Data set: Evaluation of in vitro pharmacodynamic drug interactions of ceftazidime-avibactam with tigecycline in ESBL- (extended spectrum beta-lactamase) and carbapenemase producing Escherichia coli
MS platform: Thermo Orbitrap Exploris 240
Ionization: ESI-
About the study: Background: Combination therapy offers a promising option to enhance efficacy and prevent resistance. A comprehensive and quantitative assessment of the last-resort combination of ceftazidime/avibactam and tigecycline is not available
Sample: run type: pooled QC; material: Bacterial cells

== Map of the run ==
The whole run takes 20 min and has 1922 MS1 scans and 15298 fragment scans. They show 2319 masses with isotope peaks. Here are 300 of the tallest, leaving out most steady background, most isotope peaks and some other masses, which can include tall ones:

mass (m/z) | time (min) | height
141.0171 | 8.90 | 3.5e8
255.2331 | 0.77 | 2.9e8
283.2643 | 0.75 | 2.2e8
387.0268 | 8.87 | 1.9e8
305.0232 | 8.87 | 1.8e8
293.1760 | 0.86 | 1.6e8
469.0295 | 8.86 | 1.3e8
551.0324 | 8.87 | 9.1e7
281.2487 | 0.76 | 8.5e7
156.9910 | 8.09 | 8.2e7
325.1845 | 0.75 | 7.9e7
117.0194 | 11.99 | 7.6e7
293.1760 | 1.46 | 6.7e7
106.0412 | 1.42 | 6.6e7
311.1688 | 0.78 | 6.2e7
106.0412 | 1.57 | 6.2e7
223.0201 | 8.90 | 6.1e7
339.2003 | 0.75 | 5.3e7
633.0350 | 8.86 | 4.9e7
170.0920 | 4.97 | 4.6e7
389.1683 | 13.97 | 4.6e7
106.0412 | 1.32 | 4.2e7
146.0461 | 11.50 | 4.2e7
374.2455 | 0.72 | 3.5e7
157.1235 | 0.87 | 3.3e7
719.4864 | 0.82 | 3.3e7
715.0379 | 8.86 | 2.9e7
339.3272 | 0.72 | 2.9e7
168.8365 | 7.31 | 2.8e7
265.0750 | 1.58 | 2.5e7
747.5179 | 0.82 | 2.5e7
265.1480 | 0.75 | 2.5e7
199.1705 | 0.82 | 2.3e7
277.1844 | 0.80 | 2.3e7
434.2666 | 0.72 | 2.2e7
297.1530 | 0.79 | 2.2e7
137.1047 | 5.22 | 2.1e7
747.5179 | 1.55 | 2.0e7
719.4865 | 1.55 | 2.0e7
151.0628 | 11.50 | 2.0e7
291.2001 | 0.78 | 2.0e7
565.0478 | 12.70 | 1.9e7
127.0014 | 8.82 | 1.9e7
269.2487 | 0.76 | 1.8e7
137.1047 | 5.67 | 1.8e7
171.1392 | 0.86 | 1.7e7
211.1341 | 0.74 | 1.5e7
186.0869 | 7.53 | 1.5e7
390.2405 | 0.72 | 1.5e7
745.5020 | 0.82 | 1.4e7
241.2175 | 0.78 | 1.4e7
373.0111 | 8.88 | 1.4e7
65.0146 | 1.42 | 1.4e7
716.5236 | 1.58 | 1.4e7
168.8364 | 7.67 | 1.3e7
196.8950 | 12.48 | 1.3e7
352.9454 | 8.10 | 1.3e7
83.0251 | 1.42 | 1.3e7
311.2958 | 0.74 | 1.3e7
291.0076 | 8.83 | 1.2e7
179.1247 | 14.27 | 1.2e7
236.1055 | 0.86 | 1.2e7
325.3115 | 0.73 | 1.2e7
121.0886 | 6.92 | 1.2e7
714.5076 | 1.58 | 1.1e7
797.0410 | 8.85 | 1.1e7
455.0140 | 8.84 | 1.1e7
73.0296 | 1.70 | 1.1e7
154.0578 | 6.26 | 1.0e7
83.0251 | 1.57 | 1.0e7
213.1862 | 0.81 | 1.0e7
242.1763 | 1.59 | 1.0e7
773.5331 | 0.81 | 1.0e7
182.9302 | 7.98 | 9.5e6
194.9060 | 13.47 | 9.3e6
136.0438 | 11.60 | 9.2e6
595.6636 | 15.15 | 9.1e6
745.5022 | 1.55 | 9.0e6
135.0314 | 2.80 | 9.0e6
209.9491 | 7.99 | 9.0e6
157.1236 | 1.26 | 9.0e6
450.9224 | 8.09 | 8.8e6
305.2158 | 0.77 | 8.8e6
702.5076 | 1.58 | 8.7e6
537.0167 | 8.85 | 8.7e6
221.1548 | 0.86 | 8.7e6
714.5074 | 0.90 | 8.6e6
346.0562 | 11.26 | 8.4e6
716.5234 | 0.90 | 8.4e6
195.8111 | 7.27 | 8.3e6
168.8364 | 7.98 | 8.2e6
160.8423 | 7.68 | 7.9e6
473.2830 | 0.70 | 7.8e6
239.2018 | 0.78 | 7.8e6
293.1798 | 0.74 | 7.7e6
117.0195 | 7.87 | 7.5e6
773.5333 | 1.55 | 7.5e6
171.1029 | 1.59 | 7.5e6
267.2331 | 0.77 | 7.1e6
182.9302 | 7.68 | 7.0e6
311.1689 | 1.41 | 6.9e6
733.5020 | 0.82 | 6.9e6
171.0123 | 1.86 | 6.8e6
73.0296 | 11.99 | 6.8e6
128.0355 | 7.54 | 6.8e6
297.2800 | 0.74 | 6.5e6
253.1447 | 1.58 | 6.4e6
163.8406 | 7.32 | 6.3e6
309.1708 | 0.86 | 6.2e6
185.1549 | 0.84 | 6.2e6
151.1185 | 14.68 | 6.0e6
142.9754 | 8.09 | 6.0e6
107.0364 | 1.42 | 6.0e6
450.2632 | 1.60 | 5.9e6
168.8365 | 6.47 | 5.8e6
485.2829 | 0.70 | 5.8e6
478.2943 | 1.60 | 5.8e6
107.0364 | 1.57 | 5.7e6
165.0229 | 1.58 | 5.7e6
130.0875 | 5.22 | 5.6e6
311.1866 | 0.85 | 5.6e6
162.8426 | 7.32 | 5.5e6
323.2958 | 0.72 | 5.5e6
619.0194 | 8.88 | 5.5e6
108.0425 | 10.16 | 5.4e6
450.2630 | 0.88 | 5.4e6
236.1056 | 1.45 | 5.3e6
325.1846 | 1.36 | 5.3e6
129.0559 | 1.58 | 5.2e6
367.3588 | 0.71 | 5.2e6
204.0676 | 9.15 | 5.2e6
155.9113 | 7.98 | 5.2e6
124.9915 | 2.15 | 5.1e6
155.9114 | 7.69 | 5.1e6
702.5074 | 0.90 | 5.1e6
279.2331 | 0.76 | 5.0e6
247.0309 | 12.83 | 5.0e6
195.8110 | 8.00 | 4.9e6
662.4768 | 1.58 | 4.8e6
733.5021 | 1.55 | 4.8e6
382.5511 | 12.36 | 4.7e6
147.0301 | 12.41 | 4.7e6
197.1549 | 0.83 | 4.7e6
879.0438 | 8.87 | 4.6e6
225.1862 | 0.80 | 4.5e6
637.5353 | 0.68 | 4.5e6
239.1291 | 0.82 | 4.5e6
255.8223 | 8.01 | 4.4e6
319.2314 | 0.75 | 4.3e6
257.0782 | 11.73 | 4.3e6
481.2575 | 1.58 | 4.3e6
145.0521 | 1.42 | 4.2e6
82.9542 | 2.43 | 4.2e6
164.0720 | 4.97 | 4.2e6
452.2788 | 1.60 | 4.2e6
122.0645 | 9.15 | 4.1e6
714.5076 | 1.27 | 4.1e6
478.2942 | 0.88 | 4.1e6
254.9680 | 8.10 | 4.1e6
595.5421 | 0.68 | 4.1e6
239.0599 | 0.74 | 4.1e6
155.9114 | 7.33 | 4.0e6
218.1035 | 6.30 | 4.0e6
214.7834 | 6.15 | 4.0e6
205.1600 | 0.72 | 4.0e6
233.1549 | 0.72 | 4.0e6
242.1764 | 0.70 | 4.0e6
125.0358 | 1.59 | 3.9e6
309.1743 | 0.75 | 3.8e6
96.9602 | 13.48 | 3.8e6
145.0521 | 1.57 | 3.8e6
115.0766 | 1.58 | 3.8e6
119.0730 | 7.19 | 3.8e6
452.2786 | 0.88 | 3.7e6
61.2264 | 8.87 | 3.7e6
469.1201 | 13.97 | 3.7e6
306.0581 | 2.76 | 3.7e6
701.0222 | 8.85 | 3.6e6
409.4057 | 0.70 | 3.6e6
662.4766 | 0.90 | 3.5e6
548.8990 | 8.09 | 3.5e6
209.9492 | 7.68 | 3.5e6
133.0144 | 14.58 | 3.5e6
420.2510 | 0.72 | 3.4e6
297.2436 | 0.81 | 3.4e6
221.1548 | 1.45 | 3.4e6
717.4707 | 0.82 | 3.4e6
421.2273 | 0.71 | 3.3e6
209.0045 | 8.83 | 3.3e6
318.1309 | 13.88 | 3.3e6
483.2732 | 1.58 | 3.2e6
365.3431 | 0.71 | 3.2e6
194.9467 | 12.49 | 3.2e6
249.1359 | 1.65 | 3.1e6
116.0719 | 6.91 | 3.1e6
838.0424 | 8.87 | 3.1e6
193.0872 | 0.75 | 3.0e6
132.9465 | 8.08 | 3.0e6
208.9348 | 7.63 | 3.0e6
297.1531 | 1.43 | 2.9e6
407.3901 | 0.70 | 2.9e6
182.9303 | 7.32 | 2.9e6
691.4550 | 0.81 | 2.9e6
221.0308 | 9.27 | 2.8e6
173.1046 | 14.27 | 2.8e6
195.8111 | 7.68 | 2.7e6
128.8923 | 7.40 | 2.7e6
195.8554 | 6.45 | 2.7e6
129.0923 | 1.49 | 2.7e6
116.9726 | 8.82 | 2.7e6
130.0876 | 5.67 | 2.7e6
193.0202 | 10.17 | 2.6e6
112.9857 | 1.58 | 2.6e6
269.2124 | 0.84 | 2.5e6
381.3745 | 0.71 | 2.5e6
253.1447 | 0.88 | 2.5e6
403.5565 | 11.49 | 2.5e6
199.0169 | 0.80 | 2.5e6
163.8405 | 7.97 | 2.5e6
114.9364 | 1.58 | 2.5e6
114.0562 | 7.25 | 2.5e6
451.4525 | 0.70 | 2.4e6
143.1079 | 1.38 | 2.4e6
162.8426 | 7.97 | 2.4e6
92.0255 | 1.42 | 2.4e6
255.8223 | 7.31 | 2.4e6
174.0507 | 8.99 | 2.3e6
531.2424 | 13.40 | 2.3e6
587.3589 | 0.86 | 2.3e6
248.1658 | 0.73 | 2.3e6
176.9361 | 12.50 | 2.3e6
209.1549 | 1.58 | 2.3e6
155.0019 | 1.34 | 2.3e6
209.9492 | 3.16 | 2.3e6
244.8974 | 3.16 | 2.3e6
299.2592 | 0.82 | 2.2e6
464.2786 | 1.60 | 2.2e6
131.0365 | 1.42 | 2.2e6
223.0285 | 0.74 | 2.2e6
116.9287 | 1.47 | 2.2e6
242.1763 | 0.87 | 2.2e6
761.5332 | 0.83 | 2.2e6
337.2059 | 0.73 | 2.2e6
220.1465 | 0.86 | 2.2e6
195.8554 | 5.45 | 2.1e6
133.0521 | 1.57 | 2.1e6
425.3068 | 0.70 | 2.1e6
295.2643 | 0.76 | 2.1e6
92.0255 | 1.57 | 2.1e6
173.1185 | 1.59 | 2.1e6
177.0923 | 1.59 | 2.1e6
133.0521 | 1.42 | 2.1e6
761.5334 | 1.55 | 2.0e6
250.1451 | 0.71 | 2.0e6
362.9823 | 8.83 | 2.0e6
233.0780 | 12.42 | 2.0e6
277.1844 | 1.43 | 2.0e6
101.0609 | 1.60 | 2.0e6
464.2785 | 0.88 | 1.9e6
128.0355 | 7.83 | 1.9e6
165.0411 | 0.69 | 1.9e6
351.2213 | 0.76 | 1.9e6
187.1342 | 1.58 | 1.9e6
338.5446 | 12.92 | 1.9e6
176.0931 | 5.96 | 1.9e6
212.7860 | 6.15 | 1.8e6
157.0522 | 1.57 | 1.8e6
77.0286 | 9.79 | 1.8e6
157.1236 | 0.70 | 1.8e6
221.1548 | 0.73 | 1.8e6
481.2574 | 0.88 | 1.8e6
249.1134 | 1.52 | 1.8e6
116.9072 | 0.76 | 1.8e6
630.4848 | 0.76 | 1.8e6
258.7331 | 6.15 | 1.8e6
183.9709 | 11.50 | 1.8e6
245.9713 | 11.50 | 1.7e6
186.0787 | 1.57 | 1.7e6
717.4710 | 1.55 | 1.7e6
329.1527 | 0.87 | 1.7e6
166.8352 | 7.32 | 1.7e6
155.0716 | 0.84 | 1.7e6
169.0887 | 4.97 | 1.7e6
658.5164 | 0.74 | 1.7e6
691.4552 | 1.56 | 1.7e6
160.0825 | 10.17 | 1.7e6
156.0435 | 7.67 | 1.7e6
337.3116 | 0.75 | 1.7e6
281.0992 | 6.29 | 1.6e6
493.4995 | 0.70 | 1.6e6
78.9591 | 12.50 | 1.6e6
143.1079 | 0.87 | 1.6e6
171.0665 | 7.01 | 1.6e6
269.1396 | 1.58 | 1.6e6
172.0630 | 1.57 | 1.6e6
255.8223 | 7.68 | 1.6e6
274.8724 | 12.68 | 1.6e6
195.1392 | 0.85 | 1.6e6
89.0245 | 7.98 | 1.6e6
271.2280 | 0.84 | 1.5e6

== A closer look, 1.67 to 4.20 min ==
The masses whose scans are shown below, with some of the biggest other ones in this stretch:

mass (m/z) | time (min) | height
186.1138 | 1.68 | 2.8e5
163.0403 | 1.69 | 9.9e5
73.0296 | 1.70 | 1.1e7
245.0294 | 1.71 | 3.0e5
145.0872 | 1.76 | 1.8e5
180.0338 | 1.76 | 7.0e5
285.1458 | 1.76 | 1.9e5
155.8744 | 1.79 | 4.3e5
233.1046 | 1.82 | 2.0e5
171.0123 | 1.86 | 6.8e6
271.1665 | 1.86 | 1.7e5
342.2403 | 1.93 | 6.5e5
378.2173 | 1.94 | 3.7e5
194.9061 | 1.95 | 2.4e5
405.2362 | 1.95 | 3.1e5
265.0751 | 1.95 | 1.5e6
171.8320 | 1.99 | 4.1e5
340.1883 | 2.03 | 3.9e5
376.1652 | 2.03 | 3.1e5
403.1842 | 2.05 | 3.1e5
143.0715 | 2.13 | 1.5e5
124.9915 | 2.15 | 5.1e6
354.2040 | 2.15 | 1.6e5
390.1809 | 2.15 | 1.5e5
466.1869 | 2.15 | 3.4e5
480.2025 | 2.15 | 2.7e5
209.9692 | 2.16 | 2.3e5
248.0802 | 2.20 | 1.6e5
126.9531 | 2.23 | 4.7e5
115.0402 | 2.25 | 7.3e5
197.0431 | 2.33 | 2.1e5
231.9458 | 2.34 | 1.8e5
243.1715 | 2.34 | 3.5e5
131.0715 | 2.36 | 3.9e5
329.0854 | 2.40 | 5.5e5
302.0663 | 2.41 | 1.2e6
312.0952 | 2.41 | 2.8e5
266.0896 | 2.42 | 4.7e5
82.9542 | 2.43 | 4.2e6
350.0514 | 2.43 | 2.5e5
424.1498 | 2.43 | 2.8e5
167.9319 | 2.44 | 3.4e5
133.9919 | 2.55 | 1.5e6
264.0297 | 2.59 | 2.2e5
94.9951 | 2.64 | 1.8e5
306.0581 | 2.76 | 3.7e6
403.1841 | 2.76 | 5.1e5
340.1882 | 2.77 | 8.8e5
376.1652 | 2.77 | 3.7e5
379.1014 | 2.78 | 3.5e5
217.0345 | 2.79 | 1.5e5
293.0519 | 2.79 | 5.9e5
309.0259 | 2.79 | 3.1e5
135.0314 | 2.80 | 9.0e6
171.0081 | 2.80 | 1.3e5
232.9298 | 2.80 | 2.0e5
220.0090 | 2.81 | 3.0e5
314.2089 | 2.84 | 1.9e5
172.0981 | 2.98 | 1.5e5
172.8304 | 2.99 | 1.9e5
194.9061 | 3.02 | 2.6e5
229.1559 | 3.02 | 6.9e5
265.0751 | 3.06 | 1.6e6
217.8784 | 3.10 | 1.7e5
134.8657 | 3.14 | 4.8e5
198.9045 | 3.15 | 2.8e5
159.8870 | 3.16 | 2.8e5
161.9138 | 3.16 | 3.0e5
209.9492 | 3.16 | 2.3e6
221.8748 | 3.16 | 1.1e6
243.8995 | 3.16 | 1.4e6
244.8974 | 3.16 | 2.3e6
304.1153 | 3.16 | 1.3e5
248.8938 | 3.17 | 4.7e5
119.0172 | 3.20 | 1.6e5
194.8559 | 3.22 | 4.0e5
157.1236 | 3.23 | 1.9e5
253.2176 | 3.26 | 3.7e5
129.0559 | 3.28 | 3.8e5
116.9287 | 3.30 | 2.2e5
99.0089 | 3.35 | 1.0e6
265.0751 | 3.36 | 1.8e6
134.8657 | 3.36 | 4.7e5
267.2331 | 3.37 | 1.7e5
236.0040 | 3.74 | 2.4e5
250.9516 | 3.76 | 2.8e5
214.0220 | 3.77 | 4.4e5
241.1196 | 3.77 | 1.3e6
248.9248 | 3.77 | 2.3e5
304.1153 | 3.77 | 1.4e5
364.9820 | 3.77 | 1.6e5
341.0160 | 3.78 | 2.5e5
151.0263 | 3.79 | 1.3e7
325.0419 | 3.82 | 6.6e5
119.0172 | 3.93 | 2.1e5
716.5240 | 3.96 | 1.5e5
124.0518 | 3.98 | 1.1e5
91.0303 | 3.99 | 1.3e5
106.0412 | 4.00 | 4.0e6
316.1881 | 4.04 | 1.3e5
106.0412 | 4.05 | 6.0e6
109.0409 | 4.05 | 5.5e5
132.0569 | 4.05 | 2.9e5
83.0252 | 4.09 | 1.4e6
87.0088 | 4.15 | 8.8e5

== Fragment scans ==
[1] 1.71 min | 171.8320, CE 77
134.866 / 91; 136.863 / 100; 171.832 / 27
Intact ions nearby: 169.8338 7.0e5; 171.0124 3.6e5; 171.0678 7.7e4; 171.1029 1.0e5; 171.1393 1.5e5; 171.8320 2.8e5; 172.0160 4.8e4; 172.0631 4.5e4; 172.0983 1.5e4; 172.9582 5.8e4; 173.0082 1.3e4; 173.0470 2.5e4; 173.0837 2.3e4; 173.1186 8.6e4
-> Likely inorganic or metal-containing ion. This scan alone may not settle the call. Confidence 0.78.

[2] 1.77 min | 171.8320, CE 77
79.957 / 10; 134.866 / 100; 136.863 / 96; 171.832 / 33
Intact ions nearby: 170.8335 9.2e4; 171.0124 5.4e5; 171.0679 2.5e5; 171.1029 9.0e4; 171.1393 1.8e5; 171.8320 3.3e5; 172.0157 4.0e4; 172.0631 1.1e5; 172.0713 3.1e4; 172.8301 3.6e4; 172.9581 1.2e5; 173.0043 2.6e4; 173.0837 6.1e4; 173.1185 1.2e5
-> Likely inorganic or metal-containing ion. This scan alone may not settle the call. Confidence 0.78.

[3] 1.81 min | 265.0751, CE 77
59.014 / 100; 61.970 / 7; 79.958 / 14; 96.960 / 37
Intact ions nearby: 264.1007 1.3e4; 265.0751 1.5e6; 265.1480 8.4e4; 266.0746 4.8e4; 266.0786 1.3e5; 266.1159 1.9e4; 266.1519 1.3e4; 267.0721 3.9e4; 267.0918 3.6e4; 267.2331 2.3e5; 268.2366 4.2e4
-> Ion C10H17O6S-, likely [M-H]- of C10H18O6S; structure open. This scan alone may not settle the call. Confidence 0.79.
Fragment ions:
- 59.014 = C2H3O2-
- 96.960 = HO4S- (loss of C10H16O2)

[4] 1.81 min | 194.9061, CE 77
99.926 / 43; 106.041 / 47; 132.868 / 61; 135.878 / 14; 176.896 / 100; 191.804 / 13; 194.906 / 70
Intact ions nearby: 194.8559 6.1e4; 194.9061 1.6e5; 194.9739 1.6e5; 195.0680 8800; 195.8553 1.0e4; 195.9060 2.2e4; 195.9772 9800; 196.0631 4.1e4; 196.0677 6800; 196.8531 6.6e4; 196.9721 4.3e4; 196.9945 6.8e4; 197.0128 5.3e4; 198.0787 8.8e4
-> Likely inorganic or metal-containing ion. Confidence 0.80. The spectrum may be mixed.

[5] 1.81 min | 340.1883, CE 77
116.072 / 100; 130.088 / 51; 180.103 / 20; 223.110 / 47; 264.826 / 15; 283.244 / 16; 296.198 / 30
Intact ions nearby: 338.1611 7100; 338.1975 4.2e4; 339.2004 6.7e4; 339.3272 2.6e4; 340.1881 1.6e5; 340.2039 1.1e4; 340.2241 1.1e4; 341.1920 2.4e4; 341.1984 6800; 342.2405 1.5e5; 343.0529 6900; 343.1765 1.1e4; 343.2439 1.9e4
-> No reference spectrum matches. No confident formula. Neutral losses: CO2 to 296.198.

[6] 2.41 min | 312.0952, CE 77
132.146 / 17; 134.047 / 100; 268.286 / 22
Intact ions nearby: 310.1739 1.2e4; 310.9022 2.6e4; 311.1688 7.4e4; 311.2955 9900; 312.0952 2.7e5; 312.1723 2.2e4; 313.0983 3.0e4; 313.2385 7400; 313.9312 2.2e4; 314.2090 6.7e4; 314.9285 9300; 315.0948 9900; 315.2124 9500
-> The ion is C11H14N5O6-. Confidence 0.99.
Fragment ions:
- 134.047 = C5H4N5- (loss of C6H10O6)

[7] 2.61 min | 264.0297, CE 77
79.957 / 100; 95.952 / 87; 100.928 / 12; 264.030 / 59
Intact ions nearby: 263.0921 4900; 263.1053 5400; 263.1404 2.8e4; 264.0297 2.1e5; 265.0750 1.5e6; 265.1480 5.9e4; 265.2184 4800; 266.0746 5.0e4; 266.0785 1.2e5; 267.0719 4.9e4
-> [M-H]- of C7H11N3O6S: Avibactam, NC(=O)C1CCC2CN1C(=O)N2OS(=O)(=O)O. Confidence 0.95. Likely class: Carboxylic acids and derivatives.
Possible structures for C7H11N3O6S [M-H]- (probability):
- Avibactam, NC(=O)C1CCC2CN1C(=O)N2OS(=O)(=O)O 0.95
- none of these 0.05

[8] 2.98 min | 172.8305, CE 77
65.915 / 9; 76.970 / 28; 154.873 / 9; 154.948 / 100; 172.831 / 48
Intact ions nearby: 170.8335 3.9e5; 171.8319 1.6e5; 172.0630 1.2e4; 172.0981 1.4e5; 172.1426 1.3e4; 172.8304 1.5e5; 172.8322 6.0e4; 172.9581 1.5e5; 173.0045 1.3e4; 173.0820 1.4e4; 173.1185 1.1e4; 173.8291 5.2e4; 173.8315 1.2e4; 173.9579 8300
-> Likely inorganic or metal-containing ion. Confidence 0.65. The spectrum may be mixed.

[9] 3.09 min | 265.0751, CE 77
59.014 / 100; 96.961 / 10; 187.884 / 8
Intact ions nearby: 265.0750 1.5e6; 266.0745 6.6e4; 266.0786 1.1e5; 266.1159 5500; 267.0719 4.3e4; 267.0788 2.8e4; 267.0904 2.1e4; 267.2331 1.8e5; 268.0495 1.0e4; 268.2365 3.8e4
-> Tentative composition C10H17O6S-. Confidence 0.83.
Fragment ions:
- 59.014 = C2H3O2-
- 96.961 = HO4S- (loss of C10H16O2)

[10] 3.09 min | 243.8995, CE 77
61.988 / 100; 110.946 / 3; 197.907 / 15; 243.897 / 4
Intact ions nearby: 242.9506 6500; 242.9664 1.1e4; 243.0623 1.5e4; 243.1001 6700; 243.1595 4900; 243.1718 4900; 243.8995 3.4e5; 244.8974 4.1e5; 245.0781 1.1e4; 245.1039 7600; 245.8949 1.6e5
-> Likely inorganic or metal-containing ion. This scan alone may not settle the call. Confidence 0.78.

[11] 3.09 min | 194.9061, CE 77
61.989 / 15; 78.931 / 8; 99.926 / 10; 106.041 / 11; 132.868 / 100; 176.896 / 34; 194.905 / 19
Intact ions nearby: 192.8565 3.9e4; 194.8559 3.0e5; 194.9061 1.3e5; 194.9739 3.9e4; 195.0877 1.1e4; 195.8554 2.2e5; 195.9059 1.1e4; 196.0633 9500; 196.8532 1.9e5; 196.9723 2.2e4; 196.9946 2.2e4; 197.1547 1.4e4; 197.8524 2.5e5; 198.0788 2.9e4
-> Likely inorganic or metal-containing ion. Confidence 0.80. The spectrum may be mixed.

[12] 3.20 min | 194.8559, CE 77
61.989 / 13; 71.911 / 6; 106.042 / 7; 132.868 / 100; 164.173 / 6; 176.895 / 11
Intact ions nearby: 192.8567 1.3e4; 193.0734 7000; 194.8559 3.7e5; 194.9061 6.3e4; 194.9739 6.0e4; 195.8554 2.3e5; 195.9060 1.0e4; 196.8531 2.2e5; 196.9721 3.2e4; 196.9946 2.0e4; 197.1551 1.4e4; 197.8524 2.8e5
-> Likely inorganic or metal-containing ion. Confidence 0.80.

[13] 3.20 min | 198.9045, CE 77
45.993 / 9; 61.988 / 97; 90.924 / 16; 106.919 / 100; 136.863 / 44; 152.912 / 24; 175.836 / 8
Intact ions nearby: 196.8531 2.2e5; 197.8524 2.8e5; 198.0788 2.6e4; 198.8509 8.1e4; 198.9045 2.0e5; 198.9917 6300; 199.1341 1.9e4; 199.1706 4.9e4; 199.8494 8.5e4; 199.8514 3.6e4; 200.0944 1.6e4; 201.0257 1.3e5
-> Likely inorganic or metal-containing ion. Confidence 0.80.

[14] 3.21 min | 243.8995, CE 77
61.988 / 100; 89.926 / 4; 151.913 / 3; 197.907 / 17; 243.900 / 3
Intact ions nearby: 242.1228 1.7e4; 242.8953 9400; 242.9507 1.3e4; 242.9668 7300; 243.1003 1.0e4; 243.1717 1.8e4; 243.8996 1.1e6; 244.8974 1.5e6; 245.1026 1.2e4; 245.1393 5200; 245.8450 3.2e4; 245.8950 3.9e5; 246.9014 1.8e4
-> Likely inorganic or metal-containing ion. This scan alone may not settle the call. Confidence 0.78.

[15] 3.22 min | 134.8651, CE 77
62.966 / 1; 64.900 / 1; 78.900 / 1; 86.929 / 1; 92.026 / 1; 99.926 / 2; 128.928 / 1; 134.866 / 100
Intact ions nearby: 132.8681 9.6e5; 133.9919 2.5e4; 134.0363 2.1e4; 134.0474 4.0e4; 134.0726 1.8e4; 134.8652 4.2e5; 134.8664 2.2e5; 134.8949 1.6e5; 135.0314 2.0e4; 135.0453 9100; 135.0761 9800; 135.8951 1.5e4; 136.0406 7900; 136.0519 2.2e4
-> Likely inorganic or metal-containing ion. Confidence 0.65. The spectrum may be mixed.

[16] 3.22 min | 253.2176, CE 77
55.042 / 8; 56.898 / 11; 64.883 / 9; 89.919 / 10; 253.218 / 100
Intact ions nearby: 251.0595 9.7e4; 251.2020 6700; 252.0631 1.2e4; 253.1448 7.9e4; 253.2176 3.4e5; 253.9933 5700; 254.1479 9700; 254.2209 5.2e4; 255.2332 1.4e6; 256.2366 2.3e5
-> The ion is C16H29O2-. Possibly formed in the source.

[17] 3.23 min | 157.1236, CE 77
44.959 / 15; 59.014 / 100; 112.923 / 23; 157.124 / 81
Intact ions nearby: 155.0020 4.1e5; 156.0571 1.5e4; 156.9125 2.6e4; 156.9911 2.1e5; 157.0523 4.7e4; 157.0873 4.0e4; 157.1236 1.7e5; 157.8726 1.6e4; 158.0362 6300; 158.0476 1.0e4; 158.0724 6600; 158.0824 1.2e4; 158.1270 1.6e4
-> Ion C9H17O2-, likely [M-H]- of C9H18O2; structure open. Confidence 0.81. The spectrum may be mixed.
Possible structures for C9H18O2 [M-H]- (probability):
- Heptyl acetate, CCCCCCCOC(C)=O 0.28
- none of these 0.72
Fragment ions:
- 59.014 = C2H3O2- (loss of C7H14)
- 157.124 = C9H17O2- precursor

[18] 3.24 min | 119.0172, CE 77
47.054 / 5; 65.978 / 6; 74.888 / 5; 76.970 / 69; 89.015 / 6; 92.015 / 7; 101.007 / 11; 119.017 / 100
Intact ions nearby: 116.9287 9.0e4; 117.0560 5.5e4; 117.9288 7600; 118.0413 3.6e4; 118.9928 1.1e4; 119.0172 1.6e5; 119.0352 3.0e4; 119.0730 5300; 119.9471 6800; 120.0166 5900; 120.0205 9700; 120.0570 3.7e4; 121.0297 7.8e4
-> Tentative composition C4H7O2S-. This scan alone may not settle the call. Confidence 0.85.
Fragment ions:
- 76.970 = CHO2S- (loss of C3H6)
- 101.007 = C4H5OS- (loss of H2O)
- 119.017 = C4H7O2S- precursor

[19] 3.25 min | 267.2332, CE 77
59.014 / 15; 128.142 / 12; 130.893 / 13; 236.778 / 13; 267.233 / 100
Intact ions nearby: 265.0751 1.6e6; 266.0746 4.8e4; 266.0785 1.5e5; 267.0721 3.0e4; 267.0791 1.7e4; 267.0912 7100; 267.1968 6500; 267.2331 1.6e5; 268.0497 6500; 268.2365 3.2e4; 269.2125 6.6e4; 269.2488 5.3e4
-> Tentative composition C17H31O2-. This scan alone may not settle the call.

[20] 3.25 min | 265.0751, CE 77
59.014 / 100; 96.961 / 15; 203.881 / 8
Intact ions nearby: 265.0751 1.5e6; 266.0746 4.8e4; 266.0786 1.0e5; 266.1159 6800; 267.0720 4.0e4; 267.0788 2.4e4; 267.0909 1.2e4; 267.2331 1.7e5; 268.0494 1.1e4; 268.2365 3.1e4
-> Tentative composition C10H17O6S-. Confidence 0.71.
Fragment ions:
- 59.014 = C2H3O2-
- 96.961 = HO4S- (loss of C10H16O2)

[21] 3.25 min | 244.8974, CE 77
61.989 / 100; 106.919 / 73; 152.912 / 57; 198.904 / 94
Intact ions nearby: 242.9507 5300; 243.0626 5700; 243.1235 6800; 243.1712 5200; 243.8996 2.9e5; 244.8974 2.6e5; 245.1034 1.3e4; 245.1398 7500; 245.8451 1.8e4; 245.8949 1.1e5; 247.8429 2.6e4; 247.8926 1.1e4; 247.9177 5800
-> Likely inorganic or metal-containing ion. Confidence 0.80.

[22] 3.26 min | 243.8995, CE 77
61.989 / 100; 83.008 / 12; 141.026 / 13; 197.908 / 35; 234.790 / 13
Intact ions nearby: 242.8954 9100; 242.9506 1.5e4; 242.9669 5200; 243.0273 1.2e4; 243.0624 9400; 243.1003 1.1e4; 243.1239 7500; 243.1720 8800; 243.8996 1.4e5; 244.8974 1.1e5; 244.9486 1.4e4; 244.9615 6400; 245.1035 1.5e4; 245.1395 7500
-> Likely inorganic or metal-containing ion. This scan alone may not settle the call. Confidence 0.78.

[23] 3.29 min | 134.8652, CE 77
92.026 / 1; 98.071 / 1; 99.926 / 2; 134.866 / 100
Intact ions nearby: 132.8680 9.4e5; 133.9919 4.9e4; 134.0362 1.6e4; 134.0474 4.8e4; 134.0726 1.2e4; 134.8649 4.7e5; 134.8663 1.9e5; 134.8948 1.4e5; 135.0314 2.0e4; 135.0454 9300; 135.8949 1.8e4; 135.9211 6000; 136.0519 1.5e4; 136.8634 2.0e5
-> Likely inorganic or metal-containing ion. This scan alone may not settle the call. Confidence 0.78.

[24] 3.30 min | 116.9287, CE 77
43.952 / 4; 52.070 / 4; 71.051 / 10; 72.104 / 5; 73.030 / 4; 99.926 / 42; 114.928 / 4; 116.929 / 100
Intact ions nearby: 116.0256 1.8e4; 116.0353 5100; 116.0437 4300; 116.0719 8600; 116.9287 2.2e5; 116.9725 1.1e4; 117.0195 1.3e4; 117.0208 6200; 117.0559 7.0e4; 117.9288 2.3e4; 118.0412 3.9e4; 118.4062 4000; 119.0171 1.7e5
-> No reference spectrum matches. No confident formula.

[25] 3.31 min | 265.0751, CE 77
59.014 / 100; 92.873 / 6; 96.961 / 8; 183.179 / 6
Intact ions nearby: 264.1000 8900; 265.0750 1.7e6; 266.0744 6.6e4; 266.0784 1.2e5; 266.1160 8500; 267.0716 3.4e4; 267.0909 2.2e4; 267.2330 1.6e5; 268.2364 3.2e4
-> Tentative composition C10H17O6S-. Confidence 0.76.
Fragment ions:
- 59.014 = C2H3O2-
- 96.961 = HO4S- (loss of C10H16O2)

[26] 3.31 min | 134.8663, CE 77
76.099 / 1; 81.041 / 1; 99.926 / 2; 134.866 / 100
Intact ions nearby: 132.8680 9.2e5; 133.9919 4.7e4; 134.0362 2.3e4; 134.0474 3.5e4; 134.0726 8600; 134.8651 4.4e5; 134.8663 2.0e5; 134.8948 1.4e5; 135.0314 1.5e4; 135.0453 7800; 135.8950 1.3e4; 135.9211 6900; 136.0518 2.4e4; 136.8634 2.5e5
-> Likely inorganic or metal-containing ion. This scan alone may not settle the call. Confidence 0.78.

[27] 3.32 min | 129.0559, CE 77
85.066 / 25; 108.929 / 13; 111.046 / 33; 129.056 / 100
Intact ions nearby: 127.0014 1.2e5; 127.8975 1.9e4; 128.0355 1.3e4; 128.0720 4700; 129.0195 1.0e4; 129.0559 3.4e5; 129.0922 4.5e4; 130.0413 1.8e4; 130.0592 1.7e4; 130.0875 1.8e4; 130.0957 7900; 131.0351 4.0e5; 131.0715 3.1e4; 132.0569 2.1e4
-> The ion is C6H9O3-. Confidence 0.99.
Fragment ions:
- 85.066 = C5H9O- (loss of CO2)
- 111.046 = C6H7O2- (loss of H2O)
- 129.056 = C6H9O3- precursor

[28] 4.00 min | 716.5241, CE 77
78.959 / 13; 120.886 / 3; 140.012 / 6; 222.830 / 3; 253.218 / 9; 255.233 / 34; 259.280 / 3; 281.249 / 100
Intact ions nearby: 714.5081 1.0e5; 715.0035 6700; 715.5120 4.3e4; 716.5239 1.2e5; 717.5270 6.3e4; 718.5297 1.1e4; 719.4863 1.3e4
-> PE 16:0_18:1, C39H76NO8P, [M-H]-; phosphatidylethanolamine by its class-specific fragments. Double-bond positions are not determined.
Fragment ions:
- 78.959 = O3P-
- 140.012 = C2H7NO4P-
- 253.218 = C16H29O2-
- 255.233 = C16H31O2-
- 281.249 = C18H33O2-

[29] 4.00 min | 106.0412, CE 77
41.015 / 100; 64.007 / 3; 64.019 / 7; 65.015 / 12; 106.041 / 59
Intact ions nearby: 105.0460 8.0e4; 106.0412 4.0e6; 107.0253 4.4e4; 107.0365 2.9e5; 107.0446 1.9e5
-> The ion is C5H4N3-. Confidence 1.00.
Fragment ions:
- 64.019 = C4H2N- (loss of CH2N2)
- 65.015 = C3HN2- (loss of C2H3N)
- 106.041 = C5H4N3- precursor

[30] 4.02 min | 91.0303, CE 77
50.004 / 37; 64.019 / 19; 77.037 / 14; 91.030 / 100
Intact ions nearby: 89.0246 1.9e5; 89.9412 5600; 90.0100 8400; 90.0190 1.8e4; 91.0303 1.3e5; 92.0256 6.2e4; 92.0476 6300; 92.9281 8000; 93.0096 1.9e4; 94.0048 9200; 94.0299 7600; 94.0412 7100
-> Ion C5H3N2-, likely [M-H]- of C5H4N2; structure open. Confidence 0.96.
Possible structures for C5H4N2 [M-H]- (probability):
- Pyrrole-2-carbonitrile, N#Cc1ccc[nH]1 0.23
- 1H-pyrrole-3-carbonitrile, N#Cc1cc[nH]c1 0.06
- none of these 0.71
Fragment ions:
- 50.004 = C3N- (loss of C2H3N)
- 64.019 = C4H2N- (loss of HCN)
- 91.030 = C5H3N2- precursor

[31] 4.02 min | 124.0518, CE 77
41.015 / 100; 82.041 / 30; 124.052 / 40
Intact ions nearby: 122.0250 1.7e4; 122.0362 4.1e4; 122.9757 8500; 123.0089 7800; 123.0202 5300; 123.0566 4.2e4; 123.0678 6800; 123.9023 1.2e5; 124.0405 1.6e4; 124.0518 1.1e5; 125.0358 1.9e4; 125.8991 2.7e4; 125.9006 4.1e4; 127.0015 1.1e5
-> Ion C5H6N3O-, likely [M-H]- of C5H7N3O; structure open. Confidence 0.93.
Fragment ions:
- 82.041 = C3H4N3- (loss of C2H2O)
- 124.052 = C5H6N3O- precursor

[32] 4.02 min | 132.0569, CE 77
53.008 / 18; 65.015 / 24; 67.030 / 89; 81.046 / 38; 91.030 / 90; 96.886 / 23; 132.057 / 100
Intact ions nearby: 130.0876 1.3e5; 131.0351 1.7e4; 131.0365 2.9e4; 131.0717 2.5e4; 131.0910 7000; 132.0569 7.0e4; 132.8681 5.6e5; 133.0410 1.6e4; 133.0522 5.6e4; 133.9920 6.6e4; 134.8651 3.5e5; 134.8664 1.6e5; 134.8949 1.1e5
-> Ion C7H6N3-, likely [M-H]- of C7H7N3; structure open. Confidence 0.95.
Fragment ions:
- 65.015 = C3HN2- (loss of C4H5N)
- 67.030 = C3H3N2- (loss of C4H3N)
- 91.030 = C5H3N2- (loss of C2H3N)
- 132.057 = C7H6N3- precursor

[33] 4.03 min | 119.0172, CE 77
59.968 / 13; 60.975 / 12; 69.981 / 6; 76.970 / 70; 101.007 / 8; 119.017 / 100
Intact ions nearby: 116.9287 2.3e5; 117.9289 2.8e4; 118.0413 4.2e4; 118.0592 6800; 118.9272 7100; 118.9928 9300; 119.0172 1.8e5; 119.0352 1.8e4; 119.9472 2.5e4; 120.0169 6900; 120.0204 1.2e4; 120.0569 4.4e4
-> Tentative composition C4H7O2S-. Confidence 0.51. Likely class: Sulfonyls.
Fragment ions:
- 60.975 = CHOS- (loss of C3H6O)
- 76.970 = CHO2S- (loss of C3H6)
- 101.007 = C4H5OS- (loss of H2O)
- 119.017 = C4H7O2S- precursor

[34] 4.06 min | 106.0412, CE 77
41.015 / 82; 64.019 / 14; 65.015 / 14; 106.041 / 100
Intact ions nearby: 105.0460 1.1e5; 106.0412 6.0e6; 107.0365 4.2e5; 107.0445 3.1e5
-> Ion C5H4N3-, likely [M-H]- of C5H5N3; structure open. Confidence 0.90.
Possible structures for C5H5N3 [M-H]- (probability):
- 5-ethynyl-1H-imidazol-2-amine, C#Cc1cnc(N)[nH]1 0.11
- CC(CC#N)=NC#N (in silico) 0.04
- none of these 0.85
Fragment ions:
- 64.019 = C4H2N- (loss of CH2N2)
- 65.015 = C3HN2- (loss of C2H3N)
- 106.041 = C5H4N3- precursor

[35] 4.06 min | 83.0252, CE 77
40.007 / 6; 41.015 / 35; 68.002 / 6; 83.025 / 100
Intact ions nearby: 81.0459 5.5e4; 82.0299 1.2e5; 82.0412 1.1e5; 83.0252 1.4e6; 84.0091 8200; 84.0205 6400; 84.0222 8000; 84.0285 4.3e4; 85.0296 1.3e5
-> Ion C3H3N2O-, likely [M-H]- of C3H4N2O; structure open. Confidence 0.99.
Possible structures for C3H4N2O [M-H]- (probability):
- N-cyanoacetamide, CC(=O)NC#N 0.43
- none of these 0.57
Fragment ions:
- 68.002 = C2N2O-•
- 83.025 = C3H3N2O- precursor

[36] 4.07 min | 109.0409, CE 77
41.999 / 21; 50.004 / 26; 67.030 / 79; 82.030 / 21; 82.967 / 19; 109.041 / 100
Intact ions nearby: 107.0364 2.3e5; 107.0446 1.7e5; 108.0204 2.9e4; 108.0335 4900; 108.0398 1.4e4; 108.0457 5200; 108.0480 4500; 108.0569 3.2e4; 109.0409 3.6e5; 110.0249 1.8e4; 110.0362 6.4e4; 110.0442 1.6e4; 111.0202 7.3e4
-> Ion C5H5N2O-, likely [M-H]- of C5H6N2O; structure open. Confidence 0.95.
Possible structures for C5H6N2O [M-H]- (probability):
- N-[(Z)-2-cyanoethenyl]acetamide, CC(=O)NC=CC#N 0.35
- N-(1-cyanoethenyl)acetamide, C=C(C#N)NC(C)=O 0.12
- 1-Acetylimidazole, CC(=O)n1ccnc1 0.04
- none of these 0.49
Fragment ions:
- 41.999 = CNO- (loss of C4H5N)
- 50.004 = C3N- (loss of C2H5NO)
- 67.030 = C3H3N2- (loss of C2H2O)
- 82.030 = C4H4NO- (loss of HCN)
- 109.041 = C5H5N2O- precursor

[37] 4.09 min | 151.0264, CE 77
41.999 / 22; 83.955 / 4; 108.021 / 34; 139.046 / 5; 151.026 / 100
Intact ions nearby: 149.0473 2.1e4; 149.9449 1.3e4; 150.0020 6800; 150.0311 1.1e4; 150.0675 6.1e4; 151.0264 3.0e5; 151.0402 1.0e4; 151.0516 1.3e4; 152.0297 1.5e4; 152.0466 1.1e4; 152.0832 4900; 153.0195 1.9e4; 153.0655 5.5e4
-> The ion is C5H3N4O2-. Confidence 1.00.
Fragment ions:
- 41.999 = CNO- (loss of C4H3N3O)
- 108.021 = C4H2N3O- (loss of HNCO)
- 151.026 = C5H3N4O2- precursor

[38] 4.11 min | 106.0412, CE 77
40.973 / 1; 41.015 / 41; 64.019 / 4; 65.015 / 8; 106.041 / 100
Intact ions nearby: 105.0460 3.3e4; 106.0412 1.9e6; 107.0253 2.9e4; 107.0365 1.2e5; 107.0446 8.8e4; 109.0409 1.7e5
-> Ion C5H4N3-, likely [M-H]- of C5H5N3; structure open. Confidence 0.90.
Possible structures for C5H5N3 [M-H]- (probability):
- 5-ethynyl-1H-imidazol-2-amine, C#Cc1cnc(N)[nH]1 0.11
- CC(CC#N)=NC#N (in silico) 0.04
- none of these 0.85
Fragment ions:
- 64.019 = C4H2N- (loss of CH2N2)
- 65.015 = C3HN2- (loss of C2H3N)
- 106.041 = C5H4N3- precursor

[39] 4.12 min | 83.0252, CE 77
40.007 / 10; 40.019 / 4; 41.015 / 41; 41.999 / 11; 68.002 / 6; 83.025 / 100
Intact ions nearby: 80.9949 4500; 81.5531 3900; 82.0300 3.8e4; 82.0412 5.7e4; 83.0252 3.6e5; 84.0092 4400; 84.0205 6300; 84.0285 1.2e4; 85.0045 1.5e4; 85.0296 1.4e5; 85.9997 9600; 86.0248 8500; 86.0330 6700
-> The ion is C3H3N2O-. Confidence 1.00.
Fragment ions:
- 40.019 = C2H2N- (loss of HNCO)
- 41.999 = CNO- (loss of C2H3N)
- 68.002 = C2N2O-•
- 83.025 = C3H3N2O- precursor

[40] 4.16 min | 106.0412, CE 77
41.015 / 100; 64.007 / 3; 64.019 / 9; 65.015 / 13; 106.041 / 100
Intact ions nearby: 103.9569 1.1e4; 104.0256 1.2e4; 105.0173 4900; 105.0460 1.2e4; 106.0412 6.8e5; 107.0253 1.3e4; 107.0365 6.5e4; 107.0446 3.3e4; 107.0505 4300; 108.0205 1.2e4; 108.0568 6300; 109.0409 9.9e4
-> Ion C5H4N3-, likely [M-H]- of C5H5N3; structure open. Confidence 0.90.
Possible structures for C5H5N3 [M-H]- (probability):
- 5-ethynyl-1H-imidazol-2-amine, C#Cc1cnc(N)[nH]1 0.11
- CC(CC#N)=NC#N (in silico) 0.04
- none of these 0.85
Fragment ions:
- 64.019 = C4H2N- (loss of CH2N2)
- 65.015 = C3HN2- (loss of C2H3N)
- 106.041 = C5H4N3- precursor

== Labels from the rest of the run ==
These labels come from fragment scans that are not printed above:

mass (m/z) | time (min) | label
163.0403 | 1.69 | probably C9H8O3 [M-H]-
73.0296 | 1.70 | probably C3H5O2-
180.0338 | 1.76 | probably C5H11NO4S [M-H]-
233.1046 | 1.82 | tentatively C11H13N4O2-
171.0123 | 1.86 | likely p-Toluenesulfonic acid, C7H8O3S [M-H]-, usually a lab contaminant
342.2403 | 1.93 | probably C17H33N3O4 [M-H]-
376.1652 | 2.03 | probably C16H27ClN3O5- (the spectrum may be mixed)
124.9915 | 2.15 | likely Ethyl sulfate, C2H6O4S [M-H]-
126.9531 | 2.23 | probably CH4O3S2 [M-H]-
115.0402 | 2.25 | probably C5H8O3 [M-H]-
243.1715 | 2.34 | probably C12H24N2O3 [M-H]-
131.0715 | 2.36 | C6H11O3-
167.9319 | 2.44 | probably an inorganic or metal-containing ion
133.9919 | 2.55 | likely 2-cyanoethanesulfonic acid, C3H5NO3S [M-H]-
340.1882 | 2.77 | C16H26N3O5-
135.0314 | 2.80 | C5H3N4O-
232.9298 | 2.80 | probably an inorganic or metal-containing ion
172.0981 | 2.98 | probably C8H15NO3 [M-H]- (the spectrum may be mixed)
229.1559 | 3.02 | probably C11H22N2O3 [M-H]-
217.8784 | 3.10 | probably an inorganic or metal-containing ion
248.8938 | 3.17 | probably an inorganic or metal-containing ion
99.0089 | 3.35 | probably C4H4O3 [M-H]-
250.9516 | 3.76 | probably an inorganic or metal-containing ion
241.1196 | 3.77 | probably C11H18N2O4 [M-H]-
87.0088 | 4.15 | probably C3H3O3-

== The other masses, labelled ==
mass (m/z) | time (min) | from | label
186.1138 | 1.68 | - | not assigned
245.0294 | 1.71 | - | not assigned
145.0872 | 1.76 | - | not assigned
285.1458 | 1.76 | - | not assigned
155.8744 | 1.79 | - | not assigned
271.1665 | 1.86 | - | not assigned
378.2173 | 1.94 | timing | probably [M+Cl]- of the molecule that gives 342.2403 (C17H33N3O4)
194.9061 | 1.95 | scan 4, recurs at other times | probably an inorganic or metal-containing ion (perhaps background, or a peak's tail)
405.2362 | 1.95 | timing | probably [M+NO3]- of the molecule that gives 342.2403 (C17H33N3O4)
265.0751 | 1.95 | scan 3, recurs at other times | probably C10H18O6S [M-H]- (perhaps background, or a peak's tail)
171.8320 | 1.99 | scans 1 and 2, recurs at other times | probably an inorganic or metal-containing ion (perhaps background, or a peak's tail)
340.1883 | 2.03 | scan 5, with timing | probably [M-H]- of the molecule that gives 376.1652 (C16H27N3O5)
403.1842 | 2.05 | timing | probably [M+NO3]- of the molecule that gives 376.1652 (C16H27N3O5)
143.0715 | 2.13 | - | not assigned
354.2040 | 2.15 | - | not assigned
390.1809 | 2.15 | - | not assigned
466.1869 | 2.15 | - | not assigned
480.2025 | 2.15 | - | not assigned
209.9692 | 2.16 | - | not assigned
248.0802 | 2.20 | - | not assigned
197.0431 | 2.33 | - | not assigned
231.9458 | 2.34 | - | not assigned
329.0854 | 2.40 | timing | probably [M+NO3]- of the molecule that gives 312.0952 (C10H13N5O4)
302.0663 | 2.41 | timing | probably [M+Cl]- of the molecule that gives 312.0952 (C10H13N5O4)
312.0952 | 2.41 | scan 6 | C11H14N5O6-, which with 266.0896, 302.0663 and 329.0854 fits [M+HCOO]- of C10H13N5O4
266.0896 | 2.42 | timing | probably [M-H]- of the molecule that gives 312.0952 (C10H13N5O4)
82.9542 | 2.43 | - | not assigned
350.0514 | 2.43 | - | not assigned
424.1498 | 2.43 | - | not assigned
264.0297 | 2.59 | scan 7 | Avibactam, C7H11N3O6S [M-H]-
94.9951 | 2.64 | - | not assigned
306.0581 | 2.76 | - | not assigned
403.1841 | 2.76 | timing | probably [M+NO3]- of the molecule that gives 340.1882 (C16H27N3O5)
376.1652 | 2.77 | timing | probably [M+Cl]- of the molecule that gives 340.1882 (C16H27N3O5)
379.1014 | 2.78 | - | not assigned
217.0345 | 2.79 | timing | probably [M-H+CH3COONa]- of the molecule that gives 135.0314 (C5H4N4O)
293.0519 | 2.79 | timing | probably [2M+Na-2H]- of the molecule that gives 135.0314 (C5H4N4O)
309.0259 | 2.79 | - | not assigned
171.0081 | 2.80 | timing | probably [M+Cl]- of the molecule that gives 135.0314 (C5H4N4O)
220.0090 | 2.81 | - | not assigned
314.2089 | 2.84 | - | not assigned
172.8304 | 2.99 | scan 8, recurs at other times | probably an inorganic or metal-containing ion (perhaps background, or a peak's tail)
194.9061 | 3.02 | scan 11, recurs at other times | probably an inorganic or metal-containing ion (perhaps background, or a peak's tail)
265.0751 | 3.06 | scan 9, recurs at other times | tentatively C10H17O6S- (perhaps background, or a peak's tail)
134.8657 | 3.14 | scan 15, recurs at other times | probably an inorganic or metal-containing ion (perhaps background, or a peak's tail)
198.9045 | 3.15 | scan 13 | probably an inorganic or metal-containing ion
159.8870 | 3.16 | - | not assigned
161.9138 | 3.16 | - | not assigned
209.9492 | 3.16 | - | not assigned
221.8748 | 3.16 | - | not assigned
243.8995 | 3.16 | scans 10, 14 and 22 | probably an inorganic or metal-containing ion
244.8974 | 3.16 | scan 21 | probably an inorganic or metal-containing ion
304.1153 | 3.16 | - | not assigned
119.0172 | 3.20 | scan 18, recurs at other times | tentatively C4H7O2S- (perhaps background, or a peak's tail)
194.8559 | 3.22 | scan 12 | probably an inorganic or metal-containing ion
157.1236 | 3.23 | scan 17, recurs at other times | probably C9H18O2 [M-H]- (the spectrum may be mixed) (perhaps background, or a peak's tail)
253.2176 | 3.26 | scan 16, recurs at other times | probably C16H29O2- (perhaps background, or a peak's tail)
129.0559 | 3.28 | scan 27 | C6H9O3-
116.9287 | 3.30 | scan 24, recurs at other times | not assigned (perhaps background, or a peak's tail)
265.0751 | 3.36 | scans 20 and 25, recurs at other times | tentatively C10H17O6S- (perhaps background, or a peak's tail)
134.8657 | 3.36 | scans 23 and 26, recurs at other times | probably an inorganic or metal-containing ion (perhaps background, or a peak's tail)
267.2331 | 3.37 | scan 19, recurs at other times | tentatively C17H31O2- (perhaps background, or a peak's tail)
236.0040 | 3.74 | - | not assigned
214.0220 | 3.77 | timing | probably [M+NO3]- of the molecule that gives 151.0263 (C5H4N4O2)
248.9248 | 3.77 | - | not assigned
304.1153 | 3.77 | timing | probably [M+NO3]- of the molecule that gives 241.1196 (C11H18N2O4)
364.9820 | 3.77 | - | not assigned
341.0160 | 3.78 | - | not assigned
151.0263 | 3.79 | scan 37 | C5H3N4O2-, which with 214.0220 and 325.0419 fits [M-H]- of C5H4N4O2
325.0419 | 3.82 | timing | probably [2M+Na-2H]- of the molecule that gives 151.0263 (C5H4N4O2)
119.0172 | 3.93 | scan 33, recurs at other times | tentatively C4H7O2S- (perhaps background, or a peak's tail)
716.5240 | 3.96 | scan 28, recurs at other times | PE 16:0_18:1, C39H76NO8P [M-H]- (perhaps background, or a peak's tail)
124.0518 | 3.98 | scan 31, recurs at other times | probably C5H7N3O [M-H]- (perhaps background, or a peak's tail)
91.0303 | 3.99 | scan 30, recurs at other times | probably C5H4N2 [M-H]- (perhaps background, or a peak's tail)
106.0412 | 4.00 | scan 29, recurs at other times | C5H4N3- (perhaps background, or a peak's tail)
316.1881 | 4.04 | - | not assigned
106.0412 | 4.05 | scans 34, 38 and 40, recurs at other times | probably C5H5N3 [M-H]- (perhaps background, or a peak's tail)
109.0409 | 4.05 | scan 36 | probably C5H6N2O [M-H]-
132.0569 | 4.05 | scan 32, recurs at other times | probably C7H7N3 [M-H]- (perhaps background, or a peak's tail)
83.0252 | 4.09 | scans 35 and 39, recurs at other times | probably C3H4N2O [M-H]- (perhaps background, or a peak's tail)

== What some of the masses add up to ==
- At 1.93 min, 3 masses probably come from one molecule, C17H33N3O4: 342.2403 [M-H]-, 378.2173 [M+Cl]- and 405.2362 [M+NO3]-.
- At 2.03 min, 3 masses probably come from one molecule, C16H27N3O5: 376.1652 [M+Cl]-, 340.1883 [M-H]- and 403.1842 [M+NO3]-.
- At 2.41 min, 4 masses probably come from one molecule, C10H13N5O4: 312.0952 [M+HCOO]-, 266.0896 [M-H]-, 302.0663 [M+Cl]- and 329.0854 [M+NO3]-.
- At 2.77 min, 3 masses probably come from one molecule, C16H27N3O5: 340.1882 [M-H]-, 376.1652 [M+Cl]- and 403.1841 [M+NO3]-.
- At 2.80 min, 4 masses probably come from one molecule, C5H4N4O: 135.0314 [M-H]-, 171.0081 [M+Cl]-, 217.0345 [M-H+CH3COONa]- and 293.0519 [2M+Na-2H]-.
- At 3.77 min, 2 masses probably come from one molecule, C11H18N2O4: 241.1196 [M-H]- and 304.1153 [M+NO3]-.
- At 3.79 min, 3 masses probably come from one molecule, C5H4N4O2: 151.0263 [M-H]-, 214.0220 [M+NO3]- and 325.0419 [2M+Na-2H]-.